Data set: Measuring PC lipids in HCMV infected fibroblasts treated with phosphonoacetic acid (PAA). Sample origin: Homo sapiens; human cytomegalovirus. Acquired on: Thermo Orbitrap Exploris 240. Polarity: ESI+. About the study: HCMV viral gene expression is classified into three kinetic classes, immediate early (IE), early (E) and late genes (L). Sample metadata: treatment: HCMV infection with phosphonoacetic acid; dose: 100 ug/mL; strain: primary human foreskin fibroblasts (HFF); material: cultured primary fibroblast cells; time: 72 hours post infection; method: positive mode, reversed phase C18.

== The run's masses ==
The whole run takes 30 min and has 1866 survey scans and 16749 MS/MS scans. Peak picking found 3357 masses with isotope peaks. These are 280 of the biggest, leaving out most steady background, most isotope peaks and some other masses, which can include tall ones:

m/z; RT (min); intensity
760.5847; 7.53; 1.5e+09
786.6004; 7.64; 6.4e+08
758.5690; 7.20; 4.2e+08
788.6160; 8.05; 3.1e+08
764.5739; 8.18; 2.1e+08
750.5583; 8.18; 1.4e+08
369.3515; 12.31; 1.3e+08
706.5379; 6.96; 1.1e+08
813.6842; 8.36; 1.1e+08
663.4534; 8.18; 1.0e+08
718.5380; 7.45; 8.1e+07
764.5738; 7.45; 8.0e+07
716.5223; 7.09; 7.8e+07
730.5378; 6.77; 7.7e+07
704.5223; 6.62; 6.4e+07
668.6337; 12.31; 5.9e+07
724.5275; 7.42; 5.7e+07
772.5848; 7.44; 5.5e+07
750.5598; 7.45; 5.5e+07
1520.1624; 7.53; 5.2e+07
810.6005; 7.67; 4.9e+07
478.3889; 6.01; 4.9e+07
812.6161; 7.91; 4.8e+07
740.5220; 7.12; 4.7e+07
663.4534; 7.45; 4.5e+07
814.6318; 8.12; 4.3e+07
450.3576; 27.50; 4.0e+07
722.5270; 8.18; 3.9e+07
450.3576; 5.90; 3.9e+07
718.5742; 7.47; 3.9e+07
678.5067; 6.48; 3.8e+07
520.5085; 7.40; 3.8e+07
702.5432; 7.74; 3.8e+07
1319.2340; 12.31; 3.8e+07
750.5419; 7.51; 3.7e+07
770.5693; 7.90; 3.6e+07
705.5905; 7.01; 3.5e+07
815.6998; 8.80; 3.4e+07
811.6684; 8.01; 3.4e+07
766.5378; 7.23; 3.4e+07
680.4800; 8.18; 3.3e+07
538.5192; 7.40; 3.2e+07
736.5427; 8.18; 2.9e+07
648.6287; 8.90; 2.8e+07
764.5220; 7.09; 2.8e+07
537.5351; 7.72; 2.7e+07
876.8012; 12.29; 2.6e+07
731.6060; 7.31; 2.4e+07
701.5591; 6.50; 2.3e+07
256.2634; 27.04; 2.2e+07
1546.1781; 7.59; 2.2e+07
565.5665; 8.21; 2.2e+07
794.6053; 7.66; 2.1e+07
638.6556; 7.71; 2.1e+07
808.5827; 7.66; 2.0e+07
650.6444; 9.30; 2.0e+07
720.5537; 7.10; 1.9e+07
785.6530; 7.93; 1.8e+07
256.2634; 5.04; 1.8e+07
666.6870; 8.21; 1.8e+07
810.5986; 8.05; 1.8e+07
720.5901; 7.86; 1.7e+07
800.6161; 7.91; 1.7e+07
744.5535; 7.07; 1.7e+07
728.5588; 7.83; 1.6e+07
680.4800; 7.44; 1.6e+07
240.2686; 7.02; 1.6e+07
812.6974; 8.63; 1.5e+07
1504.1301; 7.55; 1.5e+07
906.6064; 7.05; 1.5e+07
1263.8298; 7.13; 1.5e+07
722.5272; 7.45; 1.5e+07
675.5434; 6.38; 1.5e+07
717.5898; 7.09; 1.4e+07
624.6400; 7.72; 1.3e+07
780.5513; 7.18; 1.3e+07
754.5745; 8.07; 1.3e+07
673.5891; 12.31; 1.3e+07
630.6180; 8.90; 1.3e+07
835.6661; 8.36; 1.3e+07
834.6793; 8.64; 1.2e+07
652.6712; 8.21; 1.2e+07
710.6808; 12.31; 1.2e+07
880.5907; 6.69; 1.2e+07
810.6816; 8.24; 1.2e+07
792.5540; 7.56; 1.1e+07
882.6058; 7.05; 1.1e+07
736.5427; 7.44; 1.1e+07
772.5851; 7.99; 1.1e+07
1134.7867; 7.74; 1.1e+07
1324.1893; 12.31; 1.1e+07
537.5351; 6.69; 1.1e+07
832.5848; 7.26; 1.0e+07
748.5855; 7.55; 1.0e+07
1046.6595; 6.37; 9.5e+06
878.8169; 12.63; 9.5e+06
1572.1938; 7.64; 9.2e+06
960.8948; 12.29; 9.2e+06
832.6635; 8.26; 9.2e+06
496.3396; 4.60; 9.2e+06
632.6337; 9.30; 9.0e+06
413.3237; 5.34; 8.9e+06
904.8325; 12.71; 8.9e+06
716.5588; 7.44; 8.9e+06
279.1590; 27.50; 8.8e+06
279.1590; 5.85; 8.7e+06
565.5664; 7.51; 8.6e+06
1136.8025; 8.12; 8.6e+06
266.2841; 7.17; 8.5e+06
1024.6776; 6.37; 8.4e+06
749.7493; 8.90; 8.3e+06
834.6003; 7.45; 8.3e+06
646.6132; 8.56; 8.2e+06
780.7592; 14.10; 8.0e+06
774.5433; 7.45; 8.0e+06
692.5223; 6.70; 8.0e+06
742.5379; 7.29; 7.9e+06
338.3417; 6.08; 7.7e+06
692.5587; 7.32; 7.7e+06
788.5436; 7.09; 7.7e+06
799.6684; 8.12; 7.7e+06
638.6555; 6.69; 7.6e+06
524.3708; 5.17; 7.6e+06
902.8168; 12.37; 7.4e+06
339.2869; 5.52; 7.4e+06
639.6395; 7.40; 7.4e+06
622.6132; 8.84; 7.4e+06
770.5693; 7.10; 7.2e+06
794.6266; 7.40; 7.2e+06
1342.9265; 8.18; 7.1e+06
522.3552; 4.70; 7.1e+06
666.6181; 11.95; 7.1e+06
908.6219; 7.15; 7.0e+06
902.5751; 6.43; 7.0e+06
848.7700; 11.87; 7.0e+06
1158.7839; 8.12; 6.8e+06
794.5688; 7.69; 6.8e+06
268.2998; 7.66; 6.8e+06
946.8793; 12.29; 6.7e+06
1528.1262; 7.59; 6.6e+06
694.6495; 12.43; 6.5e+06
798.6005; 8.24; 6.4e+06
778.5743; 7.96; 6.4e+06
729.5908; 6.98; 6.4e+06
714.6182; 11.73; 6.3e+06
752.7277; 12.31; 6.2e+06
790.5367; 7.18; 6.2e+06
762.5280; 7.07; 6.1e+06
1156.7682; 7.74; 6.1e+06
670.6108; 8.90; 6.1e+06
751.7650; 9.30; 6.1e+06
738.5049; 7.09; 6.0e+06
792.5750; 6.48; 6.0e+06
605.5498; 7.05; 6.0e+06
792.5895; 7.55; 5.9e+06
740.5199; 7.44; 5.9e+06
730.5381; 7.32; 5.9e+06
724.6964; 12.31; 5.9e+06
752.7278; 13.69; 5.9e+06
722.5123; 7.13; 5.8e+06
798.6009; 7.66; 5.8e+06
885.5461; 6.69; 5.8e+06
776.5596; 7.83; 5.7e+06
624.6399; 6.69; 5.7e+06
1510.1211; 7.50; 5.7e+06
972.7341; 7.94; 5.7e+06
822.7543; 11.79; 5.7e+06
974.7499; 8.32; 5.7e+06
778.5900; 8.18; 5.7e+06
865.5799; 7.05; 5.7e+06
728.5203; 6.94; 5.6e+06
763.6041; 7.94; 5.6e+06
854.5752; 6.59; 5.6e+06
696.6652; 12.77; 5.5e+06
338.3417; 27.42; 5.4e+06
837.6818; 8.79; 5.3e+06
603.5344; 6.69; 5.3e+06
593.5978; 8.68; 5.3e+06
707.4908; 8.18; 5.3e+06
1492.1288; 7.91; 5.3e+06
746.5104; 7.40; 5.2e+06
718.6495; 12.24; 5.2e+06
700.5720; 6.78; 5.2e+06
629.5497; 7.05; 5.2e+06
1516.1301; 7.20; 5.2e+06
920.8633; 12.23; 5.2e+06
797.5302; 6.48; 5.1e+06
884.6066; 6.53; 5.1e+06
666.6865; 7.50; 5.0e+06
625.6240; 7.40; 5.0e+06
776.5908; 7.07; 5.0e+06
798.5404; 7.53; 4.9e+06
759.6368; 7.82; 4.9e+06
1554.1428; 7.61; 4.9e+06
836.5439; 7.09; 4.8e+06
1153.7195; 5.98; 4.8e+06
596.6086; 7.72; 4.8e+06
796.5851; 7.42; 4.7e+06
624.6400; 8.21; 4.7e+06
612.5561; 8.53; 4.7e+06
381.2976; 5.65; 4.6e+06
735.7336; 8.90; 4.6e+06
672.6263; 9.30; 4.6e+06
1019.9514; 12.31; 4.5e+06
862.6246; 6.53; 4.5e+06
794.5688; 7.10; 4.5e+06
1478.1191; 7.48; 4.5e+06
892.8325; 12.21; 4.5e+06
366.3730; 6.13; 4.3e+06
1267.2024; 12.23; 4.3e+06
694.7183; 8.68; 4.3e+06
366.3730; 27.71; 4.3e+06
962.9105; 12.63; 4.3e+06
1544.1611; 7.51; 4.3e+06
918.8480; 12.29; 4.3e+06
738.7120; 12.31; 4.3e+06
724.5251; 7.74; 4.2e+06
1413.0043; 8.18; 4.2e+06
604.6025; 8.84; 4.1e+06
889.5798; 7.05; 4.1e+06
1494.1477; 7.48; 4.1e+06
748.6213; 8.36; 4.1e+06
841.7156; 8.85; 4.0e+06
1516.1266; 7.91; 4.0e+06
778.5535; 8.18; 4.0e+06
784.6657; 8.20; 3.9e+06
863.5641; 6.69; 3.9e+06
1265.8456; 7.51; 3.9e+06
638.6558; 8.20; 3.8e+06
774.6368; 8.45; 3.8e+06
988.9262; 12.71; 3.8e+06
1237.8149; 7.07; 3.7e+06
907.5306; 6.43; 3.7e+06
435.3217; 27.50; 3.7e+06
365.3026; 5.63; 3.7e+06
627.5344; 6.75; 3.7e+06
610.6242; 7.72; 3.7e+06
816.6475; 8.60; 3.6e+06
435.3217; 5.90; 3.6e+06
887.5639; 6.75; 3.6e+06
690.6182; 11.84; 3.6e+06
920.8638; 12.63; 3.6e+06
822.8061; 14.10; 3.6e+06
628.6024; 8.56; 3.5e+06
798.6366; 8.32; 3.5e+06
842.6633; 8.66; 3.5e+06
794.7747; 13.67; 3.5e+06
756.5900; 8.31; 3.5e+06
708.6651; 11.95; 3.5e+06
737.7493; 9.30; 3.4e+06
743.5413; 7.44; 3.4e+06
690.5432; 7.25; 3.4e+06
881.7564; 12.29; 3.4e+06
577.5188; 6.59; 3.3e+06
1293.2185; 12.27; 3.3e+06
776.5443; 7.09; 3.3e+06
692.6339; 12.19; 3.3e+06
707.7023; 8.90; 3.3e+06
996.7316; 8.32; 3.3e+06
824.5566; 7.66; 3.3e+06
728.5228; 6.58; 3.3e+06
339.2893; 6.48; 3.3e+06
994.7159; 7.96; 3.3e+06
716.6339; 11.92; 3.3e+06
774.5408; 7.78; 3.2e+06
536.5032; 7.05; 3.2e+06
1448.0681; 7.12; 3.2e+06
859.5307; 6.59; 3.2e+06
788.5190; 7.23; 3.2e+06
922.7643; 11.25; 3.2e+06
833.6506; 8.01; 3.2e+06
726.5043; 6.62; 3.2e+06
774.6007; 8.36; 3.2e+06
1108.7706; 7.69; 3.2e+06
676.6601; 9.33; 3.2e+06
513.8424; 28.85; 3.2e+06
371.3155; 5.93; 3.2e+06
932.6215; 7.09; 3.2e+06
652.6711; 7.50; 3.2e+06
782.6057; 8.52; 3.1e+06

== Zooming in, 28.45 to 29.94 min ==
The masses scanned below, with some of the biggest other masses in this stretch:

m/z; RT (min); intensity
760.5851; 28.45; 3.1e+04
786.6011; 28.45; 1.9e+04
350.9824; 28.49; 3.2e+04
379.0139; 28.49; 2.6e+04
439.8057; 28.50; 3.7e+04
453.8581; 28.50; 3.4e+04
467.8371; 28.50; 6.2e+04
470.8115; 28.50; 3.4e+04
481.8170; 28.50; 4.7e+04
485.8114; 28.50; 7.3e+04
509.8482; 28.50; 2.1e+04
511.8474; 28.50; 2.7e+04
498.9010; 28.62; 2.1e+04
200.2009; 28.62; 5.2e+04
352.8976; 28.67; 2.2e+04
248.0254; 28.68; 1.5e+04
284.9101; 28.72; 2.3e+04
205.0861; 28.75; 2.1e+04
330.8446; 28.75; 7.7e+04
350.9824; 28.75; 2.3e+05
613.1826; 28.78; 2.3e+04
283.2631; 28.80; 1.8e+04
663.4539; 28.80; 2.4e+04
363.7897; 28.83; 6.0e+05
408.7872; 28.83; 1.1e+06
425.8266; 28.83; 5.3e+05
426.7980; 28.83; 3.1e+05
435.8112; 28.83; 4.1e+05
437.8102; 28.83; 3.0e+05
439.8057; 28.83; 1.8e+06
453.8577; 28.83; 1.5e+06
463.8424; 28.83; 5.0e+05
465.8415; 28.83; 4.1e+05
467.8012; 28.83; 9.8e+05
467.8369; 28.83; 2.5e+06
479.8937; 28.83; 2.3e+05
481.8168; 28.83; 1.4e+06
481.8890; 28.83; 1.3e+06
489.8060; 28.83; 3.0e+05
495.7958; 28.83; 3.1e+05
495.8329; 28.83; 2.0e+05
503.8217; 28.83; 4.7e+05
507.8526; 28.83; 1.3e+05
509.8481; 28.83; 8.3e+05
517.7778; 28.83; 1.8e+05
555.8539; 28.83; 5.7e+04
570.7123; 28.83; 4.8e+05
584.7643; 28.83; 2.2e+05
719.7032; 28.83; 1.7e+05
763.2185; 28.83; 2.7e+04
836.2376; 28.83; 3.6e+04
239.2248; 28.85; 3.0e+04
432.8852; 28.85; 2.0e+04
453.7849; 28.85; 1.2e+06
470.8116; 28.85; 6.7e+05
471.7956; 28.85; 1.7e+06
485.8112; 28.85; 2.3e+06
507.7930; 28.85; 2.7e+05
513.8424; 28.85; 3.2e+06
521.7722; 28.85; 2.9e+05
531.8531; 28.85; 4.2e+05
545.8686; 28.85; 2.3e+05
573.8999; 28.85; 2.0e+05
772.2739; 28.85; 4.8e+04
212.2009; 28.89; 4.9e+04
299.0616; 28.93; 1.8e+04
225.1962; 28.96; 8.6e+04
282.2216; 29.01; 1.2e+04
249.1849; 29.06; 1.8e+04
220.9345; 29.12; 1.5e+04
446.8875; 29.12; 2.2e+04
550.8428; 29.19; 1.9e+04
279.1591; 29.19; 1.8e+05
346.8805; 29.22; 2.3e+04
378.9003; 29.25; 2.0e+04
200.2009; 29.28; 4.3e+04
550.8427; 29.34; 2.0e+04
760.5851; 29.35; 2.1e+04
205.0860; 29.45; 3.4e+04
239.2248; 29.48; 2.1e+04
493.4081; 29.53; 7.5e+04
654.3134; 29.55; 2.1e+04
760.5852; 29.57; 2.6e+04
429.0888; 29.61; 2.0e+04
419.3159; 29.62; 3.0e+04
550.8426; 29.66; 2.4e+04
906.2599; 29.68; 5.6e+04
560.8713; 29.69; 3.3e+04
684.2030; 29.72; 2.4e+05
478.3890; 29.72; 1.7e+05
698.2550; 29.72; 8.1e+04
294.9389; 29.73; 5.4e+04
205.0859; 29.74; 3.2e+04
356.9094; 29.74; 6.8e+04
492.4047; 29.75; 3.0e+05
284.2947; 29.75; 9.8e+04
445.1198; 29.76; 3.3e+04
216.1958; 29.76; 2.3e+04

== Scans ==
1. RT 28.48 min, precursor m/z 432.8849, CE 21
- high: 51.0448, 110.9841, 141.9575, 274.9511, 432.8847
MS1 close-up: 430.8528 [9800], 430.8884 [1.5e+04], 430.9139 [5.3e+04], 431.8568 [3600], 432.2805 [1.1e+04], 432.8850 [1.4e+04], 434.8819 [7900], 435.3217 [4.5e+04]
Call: Likely inorganic or metal-containing ion.

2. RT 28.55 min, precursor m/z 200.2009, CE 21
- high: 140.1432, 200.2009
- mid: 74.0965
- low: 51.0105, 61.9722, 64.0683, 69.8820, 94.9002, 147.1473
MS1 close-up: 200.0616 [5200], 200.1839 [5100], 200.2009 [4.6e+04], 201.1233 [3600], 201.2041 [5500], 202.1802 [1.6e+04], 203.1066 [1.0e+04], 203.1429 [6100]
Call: Composition C12H26NO+; not identified further.
Peak assignments:
74.0965 = C4H12N+
140.1432 = C9H18N+
200.2009 = C12H26NO+ precursor

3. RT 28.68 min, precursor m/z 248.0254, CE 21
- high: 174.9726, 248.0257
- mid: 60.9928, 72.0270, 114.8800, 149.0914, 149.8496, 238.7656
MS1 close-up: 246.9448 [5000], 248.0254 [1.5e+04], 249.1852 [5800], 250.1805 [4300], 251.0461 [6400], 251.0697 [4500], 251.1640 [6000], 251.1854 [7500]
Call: Likely inorganic or metal-containing ion.

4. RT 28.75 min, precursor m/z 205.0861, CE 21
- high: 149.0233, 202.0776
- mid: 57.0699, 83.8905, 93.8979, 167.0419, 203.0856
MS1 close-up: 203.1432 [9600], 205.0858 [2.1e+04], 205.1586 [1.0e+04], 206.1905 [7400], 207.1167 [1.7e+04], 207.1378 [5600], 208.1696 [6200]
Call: Tentative composition C12H13O3+.

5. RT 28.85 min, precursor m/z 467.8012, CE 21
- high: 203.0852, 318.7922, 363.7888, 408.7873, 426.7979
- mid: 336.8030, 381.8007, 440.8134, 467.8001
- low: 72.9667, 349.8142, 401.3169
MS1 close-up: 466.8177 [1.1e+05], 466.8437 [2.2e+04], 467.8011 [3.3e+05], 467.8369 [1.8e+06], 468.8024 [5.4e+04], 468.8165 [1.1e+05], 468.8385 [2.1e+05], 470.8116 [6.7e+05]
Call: Likely inorganic or metal-containing ion. The spectrum may be mixed.

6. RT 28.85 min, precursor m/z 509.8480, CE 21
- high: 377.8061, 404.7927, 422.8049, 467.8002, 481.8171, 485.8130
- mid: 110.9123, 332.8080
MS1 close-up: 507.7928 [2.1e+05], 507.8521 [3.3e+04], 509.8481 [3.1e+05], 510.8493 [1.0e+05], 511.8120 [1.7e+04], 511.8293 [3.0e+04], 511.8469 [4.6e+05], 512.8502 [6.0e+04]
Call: Likely inorganic or metal-containing ion.

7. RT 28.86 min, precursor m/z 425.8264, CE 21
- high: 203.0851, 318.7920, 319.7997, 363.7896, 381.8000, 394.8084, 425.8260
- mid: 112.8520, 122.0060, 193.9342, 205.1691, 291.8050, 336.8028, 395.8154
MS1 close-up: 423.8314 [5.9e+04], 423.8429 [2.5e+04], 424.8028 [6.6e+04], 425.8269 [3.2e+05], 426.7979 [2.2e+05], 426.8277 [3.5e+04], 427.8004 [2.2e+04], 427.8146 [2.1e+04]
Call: Likely inorganic or metal-containing ion.

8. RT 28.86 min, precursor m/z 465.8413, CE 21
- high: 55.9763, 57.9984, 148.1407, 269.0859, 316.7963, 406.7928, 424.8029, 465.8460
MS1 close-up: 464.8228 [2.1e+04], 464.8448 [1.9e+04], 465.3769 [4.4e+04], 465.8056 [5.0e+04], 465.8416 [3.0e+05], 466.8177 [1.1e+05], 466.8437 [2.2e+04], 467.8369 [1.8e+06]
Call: Likely inorganic or metal-containing ion.

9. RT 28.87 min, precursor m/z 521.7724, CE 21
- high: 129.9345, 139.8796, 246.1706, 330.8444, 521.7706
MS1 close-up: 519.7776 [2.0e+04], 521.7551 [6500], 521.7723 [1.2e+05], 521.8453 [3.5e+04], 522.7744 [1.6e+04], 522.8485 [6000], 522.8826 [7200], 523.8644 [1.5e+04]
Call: Likely inorganic or metal-containing ion.

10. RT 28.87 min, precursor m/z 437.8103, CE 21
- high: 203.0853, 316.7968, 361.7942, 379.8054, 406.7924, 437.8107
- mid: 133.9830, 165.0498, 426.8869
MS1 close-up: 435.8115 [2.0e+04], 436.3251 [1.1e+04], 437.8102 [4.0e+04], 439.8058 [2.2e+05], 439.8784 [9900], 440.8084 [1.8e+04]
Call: Likely inorganic or metal-containing ion.

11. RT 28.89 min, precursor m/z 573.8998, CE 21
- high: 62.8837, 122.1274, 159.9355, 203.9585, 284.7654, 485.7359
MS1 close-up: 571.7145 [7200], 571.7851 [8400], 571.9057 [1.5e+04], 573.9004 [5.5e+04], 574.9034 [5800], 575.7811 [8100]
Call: Likely inorganic or metal-containing ion.

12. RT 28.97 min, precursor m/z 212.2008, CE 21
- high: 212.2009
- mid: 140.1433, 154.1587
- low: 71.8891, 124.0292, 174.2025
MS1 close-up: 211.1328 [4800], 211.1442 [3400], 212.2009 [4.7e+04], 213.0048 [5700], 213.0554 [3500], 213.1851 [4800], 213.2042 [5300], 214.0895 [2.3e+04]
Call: Composition C13H26NO+; not identified further.
Peak assignments:
140.1433 = C9H18N+
154.1587 = C10H20N+
212.2009 = C13H26NO+ precursor

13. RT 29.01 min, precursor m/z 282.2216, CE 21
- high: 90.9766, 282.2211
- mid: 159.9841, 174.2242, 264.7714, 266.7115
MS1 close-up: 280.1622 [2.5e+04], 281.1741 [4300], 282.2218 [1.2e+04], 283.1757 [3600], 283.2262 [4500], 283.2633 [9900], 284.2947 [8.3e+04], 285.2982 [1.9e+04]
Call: Tentative composition C20H28N+. Some main peaks are unassigned, so the spectrum may be mixed.

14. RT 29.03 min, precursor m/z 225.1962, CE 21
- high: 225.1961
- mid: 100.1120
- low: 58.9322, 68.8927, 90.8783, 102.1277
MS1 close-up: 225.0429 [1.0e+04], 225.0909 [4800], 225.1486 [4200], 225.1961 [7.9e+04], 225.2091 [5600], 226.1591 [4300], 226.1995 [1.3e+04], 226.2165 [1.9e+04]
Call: Composition C13H25N2O+; not identified further.
Peak assignments:
100.1120 = C6H14N+
102.1277 = C6H16N+
225.1961 = C13H25N2O+ precursor
Chance of each structure for C13H24N2O [M+H]+:
0.36 Dicyclohexylurea, O=C(NC1CCCCC1)NC1CCCCC1
0.64 other

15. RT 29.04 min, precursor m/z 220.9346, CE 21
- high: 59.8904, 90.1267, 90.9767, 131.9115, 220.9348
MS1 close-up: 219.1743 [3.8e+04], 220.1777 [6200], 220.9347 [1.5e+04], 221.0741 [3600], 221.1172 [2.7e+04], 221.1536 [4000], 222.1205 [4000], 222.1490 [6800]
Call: Likely inorganic or metal-containing ion. The spectrum may be mixed.

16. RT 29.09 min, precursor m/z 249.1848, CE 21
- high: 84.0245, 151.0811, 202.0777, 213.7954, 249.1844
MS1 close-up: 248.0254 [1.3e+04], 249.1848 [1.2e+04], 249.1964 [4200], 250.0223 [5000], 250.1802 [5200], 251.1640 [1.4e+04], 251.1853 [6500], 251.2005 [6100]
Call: Tentative composition C16H25O2+. Some main peaks are unassigned, so the spectrum may be mixed.

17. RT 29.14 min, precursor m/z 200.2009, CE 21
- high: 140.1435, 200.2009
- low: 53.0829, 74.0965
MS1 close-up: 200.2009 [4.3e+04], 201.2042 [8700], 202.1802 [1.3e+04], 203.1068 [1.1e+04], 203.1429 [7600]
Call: Composition C12H26NO+; not identified further.
Peak assignments:
74.0965 = C4H12N+
140.1435 = C9H18N+
200.2009 = C12H26NO+ precursor

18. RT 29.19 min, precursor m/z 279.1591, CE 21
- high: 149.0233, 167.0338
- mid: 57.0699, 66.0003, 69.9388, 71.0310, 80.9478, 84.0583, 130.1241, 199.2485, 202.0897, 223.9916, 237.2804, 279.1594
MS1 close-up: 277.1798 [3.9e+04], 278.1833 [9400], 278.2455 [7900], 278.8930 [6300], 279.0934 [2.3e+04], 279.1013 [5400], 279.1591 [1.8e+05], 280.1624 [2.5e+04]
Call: Composition C16H23O4+; not identified further. Likely class: Benzene and substituted derivatives.
Peak assignments:
57.0699 = C4H9+
149.0233 = C8H5O3+
167.0338 = C8H7O4+
279.1594 = C16H23O4+ precursor

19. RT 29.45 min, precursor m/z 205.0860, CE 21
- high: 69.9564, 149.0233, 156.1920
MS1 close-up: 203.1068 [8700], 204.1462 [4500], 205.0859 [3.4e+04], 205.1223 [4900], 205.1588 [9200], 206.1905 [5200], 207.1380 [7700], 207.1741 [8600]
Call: Composition C12H13O3+; not identified further.
Peak assignments:
149.0233 = C8H5O3+

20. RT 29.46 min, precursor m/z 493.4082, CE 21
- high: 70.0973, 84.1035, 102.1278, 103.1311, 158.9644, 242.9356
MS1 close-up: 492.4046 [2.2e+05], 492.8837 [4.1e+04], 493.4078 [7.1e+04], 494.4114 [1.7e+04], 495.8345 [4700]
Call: Tentative composition C30H54NO4+. What was isolated is the M+1 isotope of that ion.

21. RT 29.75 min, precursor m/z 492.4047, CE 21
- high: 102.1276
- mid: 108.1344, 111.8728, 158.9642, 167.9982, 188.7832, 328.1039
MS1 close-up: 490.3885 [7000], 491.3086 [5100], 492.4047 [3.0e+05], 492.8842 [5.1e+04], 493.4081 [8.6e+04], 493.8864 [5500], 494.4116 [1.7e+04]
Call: Tentative composition C30H54NO4+.
Peak assignments:
102.1276 = C6H16N+

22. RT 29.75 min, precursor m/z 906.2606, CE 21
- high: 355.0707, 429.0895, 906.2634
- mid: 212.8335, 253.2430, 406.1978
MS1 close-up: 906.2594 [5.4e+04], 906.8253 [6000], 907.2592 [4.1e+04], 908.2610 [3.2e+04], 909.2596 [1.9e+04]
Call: Likely siloxane background ion. This scan alone may not settle the call.

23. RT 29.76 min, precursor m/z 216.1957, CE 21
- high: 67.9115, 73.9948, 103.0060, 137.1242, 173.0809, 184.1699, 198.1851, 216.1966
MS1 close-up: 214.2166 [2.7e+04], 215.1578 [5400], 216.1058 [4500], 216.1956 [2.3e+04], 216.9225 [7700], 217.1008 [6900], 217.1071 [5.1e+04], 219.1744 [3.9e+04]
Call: C12H26NO2+; most likely C12H25NO2 as [M+H]+. No structure assigned.
Peak assignments:
184.1699 = C11H22NO+
198.1851 = C12H24NO+
216.1966 = C12H26NO2+ precursor

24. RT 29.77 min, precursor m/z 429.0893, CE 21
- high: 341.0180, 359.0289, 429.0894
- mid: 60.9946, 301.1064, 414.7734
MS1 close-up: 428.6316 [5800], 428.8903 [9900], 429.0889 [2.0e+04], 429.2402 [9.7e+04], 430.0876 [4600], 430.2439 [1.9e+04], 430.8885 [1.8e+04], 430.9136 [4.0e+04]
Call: Likely siloxane background ion. This scan alone may not settle the call. The spectrum may be mixed.

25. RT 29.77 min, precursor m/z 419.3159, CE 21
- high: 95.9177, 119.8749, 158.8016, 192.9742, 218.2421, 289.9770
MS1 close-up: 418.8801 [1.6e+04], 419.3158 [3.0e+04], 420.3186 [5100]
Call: Tentative composition C26H43O4+. This scan alone may not settle the call. Some main peaks are unassigned, so the spectrum may be mixed.

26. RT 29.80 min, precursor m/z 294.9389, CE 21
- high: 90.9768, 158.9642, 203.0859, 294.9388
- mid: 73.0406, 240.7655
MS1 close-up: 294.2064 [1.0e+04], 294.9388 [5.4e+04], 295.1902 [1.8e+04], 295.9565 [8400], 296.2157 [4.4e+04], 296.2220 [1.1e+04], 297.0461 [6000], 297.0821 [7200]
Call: Likely salt cluster ion.

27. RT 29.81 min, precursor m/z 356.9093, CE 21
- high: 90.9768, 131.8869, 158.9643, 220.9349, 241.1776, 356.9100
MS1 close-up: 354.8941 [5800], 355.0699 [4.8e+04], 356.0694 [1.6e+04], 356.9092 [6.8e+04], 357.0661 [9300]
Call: Likely inorganic or metal-containing ion.

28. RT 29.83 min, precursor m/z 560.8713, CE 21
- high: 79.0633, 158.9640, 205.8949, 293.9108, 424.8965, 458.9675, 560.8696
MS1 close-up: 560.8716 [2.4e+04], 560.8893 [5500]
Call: Likely inorganic or metal-containing ion.

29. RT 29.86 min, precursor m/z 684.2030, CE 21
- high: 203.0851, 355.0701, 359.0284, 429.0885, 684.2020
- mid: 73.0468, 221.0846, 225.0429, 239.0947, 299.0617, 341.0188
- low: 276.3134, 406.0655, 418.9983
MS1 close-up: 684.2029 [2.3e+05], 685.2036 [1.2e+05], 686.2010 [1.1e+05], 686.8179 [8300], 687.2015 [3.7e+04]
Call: Likely siloxane background ion.

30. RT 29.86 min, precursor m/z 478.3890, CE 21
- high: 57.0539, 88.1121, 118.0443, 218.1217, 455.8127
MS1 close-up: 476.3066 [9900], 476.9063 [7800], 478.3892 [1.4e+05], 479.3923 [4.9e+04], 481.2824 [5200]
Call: Tentative composition C29H52NO4+.

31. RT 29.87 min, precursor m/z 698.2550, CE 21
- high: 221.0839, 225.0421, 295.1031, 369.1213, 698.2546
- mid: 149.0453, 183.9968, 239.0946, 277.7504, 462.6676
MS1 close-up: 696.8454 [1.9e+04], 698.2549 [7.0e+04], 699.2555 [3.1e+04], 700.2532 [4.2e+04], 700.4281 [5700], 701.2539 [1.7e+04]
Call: Likely siloxane background ion. This scan alone may not settle the call.

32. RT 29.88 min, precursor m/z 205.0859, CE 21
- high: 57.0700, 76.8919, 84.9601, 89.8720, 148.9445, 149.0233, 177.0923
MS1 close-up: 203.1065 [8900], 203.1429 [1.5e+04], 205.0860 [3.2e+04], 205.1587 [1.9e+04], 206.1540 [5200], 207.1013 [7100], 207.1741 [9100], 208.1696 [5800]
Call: Composition C12H13O3+; not identified further.

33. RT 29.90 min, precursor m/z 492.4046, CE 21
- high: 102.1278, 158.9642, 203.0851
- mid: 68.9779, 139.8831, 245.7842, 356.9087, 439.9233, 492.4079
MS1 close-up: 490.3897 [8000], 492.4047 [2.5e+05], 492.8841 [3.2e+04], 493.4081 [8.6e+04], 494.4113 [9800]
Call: Tentative composition C30H54NO4+. This scan alone may not settle the call.
Peak assignments:
102.1278 = C6H16N+
492.4079 = C30H54NO4+ precursor

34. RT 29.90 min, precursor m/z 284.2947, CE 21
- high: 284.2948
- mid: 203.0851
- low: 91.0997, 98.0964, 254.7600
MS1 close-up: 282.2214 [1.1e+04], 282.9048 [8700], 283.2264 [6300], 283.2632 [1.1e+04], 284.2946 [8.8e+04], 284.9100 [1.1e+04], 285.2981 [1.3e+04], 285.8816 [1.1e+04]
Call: Tentative composition C18H38NO+.

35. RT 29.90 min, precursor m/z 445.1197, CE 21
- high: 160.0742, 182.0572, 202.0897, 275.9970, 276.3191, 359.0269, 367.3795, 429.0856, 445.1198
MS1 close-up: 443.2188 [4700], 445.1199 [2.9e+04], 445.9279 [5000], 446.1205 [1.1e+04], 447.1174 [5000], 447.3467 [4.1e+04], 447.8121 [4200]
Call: Likely siloxane background ion. This scan alone may not settle the call.

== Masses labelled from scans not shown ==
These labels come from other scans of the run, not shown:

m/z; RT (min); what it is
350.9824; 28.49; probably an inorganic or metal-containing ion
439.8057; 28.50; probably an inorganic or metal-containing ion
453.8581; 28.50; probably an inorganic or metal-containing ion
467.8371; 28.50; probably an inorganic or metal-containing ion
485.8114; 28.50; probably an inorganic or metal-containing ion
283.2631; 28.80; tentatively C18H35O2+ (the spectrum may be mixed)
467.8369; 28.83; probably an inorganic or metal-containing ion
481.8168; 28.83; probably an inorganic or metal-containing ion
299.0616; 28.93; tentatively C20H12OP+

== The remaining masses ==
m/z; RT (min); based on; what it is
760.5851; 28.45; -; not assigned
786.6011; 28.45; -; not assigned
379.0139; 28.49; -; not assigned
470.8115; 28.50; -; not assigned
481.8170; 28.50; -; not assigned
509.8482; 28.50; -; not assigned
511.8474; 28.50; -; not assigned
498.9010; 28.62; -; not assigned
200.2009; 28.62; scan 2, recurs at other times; C12H26NO+ (perhaps background, or a peak's tail)
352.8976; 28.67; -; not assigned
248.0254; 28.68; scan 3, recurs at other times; probably an inorganic or metal-containing ion (perhaps background, or a peak's tail)
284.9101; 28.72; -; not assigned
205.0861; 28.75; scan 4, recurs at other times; tentatively C12H13O3+ (perhaps background, or a peak's tail)
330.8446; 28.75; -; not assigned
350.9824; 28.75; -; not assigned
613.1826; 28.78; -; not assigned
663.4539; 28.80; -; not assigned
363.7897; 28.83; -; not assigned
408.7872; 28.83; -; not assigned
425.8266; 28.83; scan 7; probably an inorganic or metal-containing ion
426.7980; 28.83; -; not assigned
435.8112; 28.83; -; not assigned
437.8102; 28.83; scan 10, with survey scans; probably an isotope peak of 435.8112
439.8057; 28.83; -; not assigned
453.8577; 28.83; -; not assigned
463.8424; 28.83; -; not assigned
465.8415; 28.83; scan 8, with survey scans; probably an isotope peak of 463.8424
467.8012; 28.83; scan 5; probably an inorganic or metal-containing ion
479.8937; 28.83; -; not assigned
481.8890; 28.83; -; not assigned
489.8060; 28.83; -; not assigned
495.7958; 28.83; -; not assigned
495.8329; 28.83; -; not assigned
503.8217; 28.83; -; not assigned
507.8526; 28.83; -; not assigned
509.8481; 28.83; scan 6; probably an inorganic or metal-containing ion
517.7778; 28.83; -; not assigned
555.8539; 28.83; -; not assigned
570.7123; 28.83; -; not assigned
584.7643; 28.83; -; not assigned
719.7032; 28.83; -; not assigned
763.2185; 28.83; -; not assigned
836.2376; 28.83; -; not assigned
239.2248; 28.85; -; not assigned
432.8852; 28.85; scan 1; probably an inorganic or metal-containing ion
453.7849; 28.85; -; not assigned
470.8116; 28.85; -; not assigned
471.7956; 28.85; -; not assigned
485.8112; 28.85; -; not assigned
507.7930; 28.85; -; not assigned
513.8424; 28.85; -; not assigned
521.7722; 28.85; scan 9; probably an inorganic or metal-containing ion
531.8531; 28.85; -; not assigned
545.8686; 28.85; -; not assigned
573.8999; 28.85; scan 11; probably an inorganic or metal-containing ion
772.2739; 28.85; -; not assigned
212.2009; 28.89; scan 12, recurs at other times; C13H26NO+ (perhaps background, or a peak's tail)
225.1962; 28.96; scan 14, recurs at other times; C13H25N2O+ (perhaps background, or a peak's tail)
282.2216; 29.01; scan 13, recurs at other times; tentatively C20H28N+ (the spectrum may be mixed) (perhaps background, or a peak's tail)
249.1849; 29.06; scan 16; tentatively C16H25O2+ (the spectrum may be mixed)
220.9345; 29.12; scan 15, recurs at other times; probably an inorganic or metal-containing ion (perhaps background, or a peak's tail)
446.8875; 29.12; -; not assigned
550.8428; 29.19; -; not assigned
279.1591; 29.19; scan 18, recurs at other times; C16H23O4+ (perhaps background, or a peak's tail)
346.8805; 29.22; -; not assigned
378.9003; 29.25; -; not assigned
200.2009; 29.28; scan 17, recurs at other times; C12H26NO+ (perhaps background, or a peak's tail)
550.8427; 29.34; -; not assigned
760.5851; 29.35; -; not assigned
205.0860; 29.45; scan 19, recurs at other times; C12H13O3+ (perhaps background, or a peak's tail)
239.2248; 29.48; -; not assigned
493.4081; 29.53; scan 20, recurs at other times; perhaps an isotope peak of C30H54NO4+ (perhaps background, or a peak's tail)
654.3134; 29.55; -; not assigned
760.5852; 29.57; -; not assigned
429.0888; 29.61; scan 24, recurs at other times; probably a siloxane background ion (perhaps background, or a peak's tail)
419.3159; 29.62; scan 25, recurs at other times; tentatively C26H43O4+ (the spectrum may be mixed) (perhaps background, or a peak's tail)
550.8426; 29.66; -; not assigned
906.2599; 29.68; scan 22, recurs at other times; probably a siloxane background ion (perhaps background, or a peak's tail)
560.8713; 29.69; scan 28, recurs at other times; probably an inorganic or metal-containing ion (perhaps background, or a peak's tail)
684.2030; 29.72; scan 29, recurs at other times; probably a siloxane background ion (perhaps background, or a peak's tail)
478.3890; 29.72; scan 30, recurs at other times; tentatively C29H52NO4+ (perhaps background, or a peak's tail)
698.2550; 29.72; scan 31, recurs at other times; probably a siloxane background ion (perhaps background, or a peak's tail)
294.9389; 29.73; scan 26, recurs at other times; probably a salt cluster ion (perhaps background, or a peak's tail)
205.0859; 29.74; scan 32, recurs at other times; probably C12H13O3+ (perhaps background, or a peak's tail)
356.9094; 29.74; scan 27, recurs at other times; probably an inorganic or metal-containing ion (perhaps background, or a peak's tail)
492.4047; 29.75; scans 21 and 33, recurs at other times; tentatively C30H54NO4+ (perhaps background, or a peak's tail)
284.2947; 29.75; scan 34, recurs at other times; tentatively C18H38NO+ (perhaps background, or a peak's tail)
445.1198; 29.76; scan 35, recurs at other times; probably a siloxane background ion (perhaps background, or a peak's tail)
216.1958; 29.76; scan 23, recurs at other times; probably C12H25NO2 [M+H]+ (perhaps background, or a peak's tail)